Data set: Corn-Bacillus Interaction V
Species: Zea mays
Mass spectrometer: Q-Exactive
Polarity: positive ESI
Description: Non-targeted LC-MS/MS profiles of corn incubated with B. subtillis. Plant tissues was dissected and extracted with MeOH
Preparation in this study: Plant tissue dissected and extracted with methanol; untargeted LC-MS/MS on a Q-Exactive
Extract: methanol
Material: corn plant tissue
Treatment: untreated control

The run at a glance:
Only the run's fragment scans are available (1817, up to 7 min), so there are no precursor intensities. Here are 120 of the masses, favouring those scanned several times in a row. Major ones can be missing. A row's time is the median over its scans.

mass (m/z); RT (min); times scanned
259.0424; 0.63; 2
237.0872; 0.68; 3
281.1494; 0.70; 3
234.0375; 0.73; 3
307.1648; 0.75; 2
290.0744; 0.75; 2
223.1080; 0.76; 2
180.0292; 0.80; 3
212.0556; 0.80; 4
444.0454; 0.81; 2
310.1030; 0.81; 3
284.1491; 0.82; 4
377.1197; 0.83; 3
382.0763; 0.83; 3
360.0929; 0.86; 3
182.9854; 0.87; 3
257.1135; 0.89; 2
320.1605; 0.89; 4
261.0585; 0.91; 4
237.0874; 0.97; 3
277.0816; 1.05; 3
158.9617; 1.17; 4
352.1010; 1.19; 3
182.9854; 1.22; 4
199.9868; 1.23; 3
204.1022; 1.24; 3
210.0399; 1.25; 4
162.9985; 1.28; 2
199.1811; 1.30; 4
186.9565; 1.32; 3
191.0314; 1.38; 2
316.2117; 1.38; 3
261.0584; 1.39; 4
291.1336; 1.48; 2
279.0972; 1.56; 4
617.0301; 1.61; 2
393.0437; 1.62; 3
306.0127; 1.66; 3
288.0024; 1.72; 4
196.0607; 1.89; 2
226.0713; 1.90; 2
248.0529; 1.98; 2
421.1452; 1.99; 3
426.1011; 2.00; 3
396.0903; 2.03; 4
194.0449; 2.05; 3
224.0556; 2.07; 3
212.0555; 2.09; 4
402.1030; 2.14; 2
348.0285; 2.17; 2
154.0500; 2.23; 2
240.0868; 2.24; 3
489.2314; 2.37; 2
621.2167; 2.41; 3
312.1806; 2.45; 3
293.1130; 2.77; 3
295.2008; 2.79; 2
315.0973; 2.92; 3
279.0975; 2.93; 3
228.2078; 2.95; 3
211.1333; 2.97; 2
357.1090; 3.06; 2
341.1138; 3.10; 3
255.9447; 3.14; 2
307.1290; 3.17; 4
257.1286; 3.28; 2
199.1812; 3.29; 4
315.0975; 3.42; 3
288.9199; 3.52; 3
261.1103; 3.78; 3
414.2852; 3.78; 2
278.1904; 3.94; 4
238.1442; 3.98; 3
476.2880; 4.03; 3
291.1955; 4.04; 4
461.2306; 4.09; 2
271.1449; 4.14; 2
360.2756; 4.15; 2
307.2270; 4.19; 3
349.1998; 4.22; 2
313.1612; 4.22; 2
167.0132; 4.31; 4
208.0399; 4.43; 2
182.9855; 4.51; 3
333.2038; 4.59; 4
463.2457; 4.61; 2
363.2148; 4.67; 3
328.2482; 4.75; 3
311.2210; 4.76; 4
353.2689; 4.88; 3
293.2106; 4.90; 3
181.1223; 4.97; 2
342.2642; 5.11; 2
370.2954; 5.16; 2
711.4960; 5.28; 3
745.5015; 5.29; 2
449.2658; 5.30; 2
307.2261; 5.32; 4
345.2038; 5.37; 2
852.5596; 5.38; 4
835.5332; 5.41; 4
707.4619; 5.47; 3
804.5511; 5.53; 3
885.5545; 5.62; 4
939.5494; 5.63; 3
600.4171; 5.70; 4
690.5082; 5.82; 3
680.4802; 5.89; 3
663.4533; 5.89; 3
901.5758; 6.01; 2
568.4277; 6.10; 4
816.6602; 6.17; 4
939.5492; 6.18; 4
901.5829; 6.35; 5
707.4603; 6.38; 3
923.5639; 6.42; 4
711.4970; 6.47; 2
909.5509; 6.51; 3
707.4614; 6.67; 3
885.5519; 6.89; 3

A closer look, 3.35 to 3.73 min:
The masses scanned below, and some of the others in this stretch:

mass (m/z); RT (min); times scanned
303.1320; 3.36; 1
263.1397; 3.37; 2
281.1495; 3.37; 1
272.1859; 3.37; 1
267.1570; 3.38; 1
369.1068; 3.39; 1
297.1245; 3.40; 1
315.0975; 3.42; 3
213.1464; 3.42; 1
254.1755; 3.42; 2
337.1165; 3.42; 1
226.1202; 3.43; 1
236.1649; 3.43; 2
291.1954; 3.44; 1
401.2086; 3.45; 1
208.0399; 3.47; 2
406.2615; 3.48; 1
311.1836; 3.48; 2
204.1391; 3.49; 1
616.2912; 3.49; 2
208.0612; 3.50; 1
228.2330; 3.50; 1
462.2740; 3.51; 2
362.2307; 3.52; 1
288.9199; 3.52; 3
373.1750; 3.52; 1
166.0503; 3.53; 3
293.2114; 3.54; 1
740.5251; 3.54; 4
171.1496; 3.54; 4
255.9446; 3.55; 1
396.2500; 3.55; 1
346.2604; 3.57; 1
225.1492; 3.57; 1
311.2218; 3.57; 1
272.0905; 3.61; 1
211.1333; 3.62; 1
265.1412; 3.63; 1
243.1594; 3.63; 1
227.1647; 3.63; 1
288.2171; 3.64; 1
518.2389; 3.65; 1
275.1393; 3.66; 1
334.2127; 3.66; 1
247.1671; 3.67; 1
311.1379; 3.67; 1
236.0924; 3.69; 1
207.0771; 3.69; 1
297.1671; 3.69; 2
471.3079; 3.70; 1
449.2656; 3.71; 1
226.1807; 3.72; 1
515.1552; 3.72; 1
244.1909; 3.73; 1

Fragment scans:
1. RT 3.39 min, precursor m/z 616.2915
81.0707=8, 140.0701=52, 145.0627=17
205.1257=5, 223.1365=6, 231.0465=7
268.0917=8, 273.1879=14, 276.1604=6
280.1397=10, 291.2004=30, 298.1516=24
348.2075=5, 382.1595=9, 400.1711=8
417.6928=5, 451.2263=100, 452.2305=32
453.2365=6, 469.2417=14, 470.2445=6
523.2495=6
Low-mass fragments fit 81.0707 C6H9+. No confident formula. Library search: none.

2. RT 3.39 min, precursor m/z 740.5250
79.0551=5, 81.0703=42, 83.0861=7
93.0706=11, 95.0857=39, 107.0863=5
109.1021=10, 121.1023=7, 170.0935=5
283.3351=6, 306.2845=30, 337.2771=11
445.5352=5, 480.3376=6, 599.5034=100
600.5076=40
Fragments are those of a phosphatidylethanolamine. Mass fits PE 36:4, C41H74NO8P, as [M+H]+. Sum composition; the individual chains are not resolved.
Assigned peaks: 79.0551 C6H7+ | 81.0703 C6H9+ | 83.0861 C6H11+ | 93.0706 C7H9+ | 95.0857 C7H11+ | 107.0863 C8H11+ | 109.1021 C8H13+ | 170.0935 C5H17NO3P+ | 283.3351 C20H43+ | 337.2771 C24H35N+• | 599.5034 C39H67O4+

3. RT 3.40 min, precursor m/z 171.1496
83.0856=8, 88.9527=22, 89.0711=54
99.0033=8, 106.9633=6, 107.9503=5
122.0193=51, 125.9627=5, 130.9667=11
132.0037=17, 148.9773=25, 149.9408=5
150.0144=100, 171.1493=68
Tentative composition C9H19N2O+. The call may need more than this one scan. Much of the strong signal is not assigned to this ion.

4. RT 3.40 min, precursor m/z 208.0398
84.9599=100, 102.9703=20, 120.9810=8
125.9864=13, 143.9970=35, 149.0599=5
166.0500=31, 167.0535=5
Reads as calcium adduct ion (CaC7H10N3O2+). A better scan would help confirm this.

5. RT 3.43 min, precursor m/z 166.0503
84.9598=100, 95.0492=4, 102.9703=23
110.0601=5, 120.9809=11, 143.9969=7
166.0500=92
Tentative composition C8H8NO3+. Possibly formed in the source. Much of the strong signal is not assigned to this ion.

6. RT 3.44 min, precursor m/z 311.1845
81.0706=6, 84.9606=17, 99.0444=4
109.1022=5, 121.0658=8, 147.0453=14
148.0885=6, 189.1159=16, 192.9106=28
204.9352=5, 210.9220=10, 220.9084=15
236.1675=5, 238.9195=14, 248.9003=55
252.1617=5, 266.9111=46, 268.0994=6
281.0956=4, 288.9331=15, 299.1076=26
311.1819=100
Low-mass fragments fit 121.0658 C8H9O+, 99.0444 C5H7O2+, 81.0706 C6H9+. No confident formula. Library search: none.

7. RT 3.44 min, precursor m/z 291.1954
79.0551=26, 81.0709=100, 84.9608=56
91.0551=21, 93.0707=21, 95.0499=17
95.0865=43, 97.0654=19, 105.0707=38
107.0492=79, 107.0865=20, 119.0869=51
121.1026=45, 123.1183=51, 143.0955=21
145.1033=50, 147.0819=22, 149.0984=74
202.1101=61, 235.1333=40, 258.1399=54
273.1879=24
Ion formula C18H27O3+; adduct and structure open.

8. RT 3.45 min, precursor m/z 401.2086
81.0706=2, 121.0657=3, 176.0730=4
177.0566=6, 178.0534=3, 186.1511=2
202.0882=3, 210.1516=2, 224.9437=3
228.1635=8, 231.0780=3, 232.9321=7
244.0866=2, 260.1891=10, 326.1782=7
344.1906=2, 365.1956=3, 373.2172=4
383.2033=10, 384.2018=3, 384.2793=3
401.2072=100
Losses from the precursor: C2H8NO4P to 260.1891. Low-mass fragments fit 121.0657 C8H9O+, 81.0706 C6H9+. No confident formula. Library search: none.

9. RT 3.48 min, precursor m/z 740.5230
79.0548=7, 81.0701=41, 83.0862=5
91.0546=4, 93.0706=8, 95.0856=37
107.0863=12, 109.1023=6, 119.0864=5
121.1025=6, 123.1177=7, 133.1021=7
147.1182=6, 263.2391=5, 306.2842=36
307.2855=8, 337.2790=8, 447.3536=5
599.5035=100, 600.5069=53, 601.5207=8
Fragments are those of a phosphatidylethanolamine. Mass fits PE 36:4, C41H74NO8P, as [M+H]+.
Assigned peaks: 79.0548 C6H7+ | 81.0701 C6H9+ | 83.0862 C6H11+ | 91.0546 C7H7+ | 93.0706 C7H9+ | 95.0856 C7H11+ | 107.0863 C8H11+ | 119.0864 C9H11+ | 123.1177 C9H15+ | 133.1021 C10H13+ | 599.5035 C39H67O4+ | 601.5207 C39H69O4+

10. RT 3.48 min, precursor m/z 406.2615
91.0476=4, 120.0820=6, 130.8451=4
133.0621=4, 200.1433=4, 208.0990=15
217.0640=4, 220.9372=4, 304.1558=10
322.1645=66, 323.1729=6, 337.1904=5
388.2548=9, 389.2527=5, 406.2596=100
Tentative composition C23H36NO5+. A better scan would help confirm this.
Assigned peaks: 200.1433 C14H18N+ | 217.0640 C16H9O+ | 304.1558 C17H22NO4+ | 322.1645 C17H24NO5+ loss of C6H12 | 406.2596 C23H36NO5+ (precursor)

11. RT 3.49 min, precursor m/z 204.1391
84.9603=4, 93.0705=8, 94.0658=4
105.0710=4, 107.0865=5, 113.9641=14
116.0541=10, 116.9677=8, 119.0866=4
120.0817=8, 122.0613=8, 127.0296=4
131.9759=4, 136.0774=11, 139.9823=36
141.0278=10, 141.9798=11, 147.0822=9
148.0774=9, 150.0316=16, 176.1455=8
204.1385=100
Losses from the precursor: C4H8 to 148.0774, C5H8 to 136.0774. Low-mass fragments fit 107.0865 C8H11+, 94.0658 C6H8N+, 93.0705 C7H9+. No confident formula. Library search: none.

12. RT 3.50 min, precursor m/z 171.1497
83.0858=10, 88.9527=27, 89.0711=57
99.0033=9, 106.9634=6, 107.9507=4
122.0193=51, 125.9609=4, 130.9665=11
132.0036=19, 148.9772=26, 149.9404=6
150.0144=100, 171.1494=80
Tentative composition C9H19N2O+. The call may need more than this one scan. Much of the strong signal is not assigned to this ion.

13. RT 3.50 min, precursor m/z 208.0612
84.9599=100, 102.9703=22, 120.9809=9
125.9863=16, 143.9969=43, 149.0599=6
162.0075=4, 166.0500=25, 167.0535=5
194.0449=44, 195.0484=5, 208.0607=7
Reads as calcium adduct ion (CaC4H14N3O4+).

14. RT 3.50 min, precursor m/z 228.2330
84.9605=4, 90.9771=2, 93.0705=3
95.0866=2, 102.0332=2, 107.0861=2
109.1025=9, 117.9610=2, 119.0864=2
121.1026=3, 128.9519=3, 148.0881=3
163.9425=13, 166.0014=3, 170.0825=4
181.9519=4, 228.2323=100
Tentative composition C14H30NO+.

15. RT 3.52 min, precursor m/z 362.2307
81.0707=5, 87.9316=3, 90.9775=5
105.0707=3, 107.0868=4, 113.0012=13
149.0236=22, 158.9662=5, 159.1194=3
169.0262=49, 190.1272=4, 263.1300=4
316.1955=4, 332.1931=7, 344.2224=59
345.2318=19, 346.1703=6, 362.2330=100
Tentative composition C21H32NO4+. A better scan would help confirm this.
Assigned peaks: 81.0707 C6H9+ | 105.0707 C8H9+ | 149.0236 C8H5O3+ | 344.2224 C21H30NO3+ loss of H2O | 345.2318 C21H31NO3+• | 362.2330 C21H32NO4+ (precursor)

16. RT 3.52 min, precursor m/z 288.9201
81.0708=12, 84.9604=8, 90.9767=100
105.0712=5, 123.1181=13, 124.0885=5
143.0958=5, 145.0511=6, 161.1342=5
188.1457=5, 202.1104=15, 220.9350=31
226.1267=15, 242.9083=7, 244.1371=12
Reads as inorganic or metal-containing ion. A better scan would help confirm this.

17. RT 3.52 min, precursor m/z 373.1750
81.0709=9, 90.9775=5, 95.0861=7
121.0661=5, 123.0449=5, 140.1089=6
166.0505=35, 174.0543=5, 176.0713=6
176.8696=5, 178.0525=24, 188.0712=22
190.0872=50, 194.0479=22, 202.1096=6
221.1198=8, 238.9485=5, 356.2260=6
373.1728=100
Low-mass fragments fit 123.0449 C7H7O2+, 95.0861 C7H11+. Ranked ion formulas (unconfirmed): C20H25N2O5+ 0.39. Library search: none.

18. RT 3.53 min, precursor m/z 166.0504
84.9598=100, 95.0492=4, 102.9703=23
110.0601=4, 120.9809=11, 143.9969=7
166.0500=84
Reads as calcium adduct ion (CaC2H12N3O3+).

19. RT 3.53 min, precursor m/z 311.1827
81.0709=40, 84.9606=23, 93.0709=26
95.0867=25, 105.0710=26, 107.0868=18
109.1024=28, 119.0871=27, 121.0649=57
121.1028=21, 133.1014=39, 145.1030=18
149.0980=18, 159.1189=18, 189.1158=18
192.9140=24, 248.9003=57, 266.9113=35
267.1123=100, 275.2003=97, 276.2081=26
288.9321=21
Low-mass fragments fit 133.1014 C10H13+. No confident formula. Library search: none.

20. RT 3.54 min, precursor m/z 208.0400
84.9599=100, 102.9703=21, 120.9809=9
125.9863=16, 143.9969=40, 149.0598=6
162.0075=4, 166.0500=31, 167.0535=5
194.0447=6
Reads as calcium adduct ion (CaC7H10N3O2+). A better scan would help confirm this.

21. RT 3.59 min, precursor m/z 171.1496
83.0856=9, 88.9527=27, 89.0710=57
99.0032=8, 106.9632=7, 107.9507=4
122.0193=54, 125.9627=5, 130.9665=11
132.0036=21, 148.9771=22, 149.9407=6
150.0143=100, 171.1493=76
Tentative composition C9H19N2O+. The call may need more than this one scan. Much of the strong signal is not assigned to this ion.

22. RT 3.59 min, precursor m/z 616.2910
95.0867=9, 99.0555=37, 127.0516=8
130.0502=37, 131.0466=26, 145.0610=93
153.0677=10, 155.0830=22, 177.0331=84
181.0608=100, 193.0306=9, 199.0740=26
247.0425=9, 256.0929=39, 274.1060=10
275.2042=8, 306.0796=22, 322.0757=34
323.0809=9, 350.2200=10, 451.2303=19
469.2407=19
Low-mass fragments fit 145.0610 C5H9N2O3+, 130.0502 C5H8NO3+, 99.0555 C4H7N2O+. No confident formula. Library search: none.

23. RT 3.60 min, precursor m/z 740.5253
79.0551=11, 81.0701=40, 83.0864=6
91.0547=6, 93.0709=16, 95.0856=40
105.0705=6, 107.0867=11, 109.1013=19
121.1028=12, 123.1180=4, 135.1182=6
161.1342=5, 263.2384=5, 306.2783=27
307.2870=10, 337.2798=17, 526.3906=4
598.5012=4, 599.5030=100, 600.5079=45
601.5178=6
Level 3: PE 36:4 | C41H74NO8P | [M+H]+.
Assigned peaks: 79.0551 C6H7+ | 81.0701 C6H9+ | 83.0864 C6H11+ | 91.0547 C7H7+ | 93.0709 C7H9+ | 95.0856 C7H11+ | 105.0705 C8H9+ | 109.1013 C8H13+ | 263.2384 C18H31O+ | 306.2783 C20H36NO+ | 599.5030 C39H67O4+ | 601.5178 C39H69O4+

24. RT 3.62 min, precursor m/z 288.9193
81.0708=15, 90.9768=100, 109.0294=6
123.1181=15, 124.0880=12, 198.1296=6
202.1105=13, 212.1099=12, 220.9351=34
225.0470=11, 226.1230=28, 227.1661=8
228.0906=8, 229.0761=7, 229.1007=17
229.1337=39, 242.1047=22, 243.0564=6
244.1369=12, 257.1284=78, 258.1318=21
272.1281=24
Reads as inorganic or metal-containing ion. A better scan would help confirm this.

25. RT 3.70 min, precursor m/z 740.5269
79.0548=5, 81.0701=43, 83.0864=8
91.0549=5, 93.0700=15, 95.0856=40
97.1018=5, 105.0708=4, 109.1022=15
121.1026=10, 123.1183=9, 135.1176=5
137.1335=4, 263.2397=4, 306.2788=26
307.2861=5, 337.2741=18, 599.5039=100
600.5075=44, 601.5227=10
Level 3: PE 36:4 | C41H74NO8P | [M+H]+.
Assigned peaks: 79.0548 C6H7+ | 81.0701 C6H9+ | 83.0864 C6H11+ | 91.0549 C7H7+ | 93.0700 C7H9+ | 95.0856 C7H11+ | 97.1018 C7H13+ | 105.0708 C8H9+ | 135.1176 C10H15+ | 137.1335 C10H17+ | 306.2788 C20H36NO+ | 337.2741 C21H37O3+ | 599.5039 C39H67O4+ | 601.5227 C39H69O4+

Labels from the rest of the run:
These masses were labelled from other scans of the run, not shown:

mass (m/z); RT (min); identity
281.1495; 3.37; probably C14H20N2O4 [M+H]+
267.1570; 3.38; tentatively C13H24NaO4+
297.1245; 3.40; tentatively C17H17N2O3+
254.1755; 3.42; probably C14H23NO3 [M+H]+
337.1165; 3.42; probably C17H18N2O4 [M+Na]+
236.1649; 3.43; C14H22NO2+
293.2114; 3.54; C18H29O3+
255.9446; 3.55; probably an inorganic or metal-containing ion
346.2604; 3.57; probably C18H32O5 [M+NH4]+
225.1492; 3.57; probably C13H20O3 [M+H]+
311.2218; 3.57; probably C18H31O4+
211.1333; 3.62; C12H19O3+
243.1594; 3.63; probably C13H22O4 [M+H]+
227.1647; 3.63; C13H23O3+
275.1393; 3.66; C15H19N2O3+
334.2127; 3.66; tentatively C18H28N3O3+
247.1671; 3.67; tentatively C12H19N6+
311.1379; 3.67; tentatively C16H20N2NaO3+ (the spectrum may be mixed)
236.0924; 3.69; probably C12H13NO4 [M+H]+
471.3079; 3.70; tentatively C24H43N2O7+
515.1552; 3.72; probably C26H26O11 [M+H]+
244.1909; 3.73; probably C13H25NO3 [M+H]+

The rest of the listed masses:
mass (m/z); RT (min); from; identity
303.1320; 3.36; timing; probably [M+Na]+ of the molecule that gives 281.1495 (C14H20N2O4)
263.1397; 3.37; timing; probably [M+H-H2O]+ of the molecule that gives 281.1495 (C14H20N2O4)
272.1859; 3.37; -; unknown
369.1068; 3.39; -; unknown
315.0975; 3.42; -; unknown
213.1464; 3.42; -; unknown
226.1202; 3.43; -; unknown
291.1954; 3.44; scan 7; probably C18H27O3+
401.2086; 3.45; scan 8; unknown
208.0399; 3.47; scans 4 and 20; probably a calcium adduct ion
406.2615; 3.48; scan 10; tentatively C23H36NO5+
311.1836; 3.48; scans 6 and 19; unknown
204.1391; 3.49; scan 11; unknown
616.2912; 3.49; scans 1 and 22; unknown
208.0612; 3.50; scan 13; probably a calcium adduct ion
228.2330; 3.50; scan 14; tentatively C14H30NO+
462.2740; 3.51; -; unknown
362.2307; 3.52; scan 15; tentatively C21H32NO4+
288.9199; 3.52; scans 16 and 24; probably an inorganic or metal-containing ion
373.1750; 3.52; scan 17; unknown
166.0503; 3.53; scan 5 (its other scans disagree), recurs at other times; tentatively C8H8NO3+ (the spectrum may be mixed) (perhaps background, or a peak's tail)
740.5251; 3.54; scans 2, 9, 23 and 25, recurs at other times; PE 36:4, C41H74NO8P [M+H]+ (perhaps background, or a peak's tail)
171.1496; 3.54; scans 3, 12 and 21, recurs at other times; tentatively C9H19N2O+ (the spectrum may be mixed) (perhaps background, or a peak's tail)
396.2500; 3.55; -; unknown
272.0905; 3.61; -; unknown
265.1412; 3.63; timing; probably [M+Na]+ of the molecule that gives 243.1594 (C13H22O4)
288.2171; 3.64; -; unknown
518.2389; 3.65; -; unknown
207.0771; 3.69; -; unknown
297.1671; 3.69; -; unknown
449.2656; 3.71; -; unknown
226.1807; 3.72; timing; probably [M+H-H2O]+ of the molecule that gives 244.1909 (C13H25NO3)

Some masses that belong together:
- At 3.37 min, 3 masses probably come from one molecule, C14H20N2O4: 281.1495 [M+H]+, 303.1320 [M+Na]+ and 263.1397 [M+H-H2O]+.
- At 3.63 min, 2 masses probably come from one molecule, C13H22O4: 243.1594 [M+H]+ and 265.1412 [M+Na]+.
- At 3.73 min, 2 masses probably come from one molecule, C13H25NO3: 244.1909 [M+H]+ and 226.1807 [M+H-H2O]+.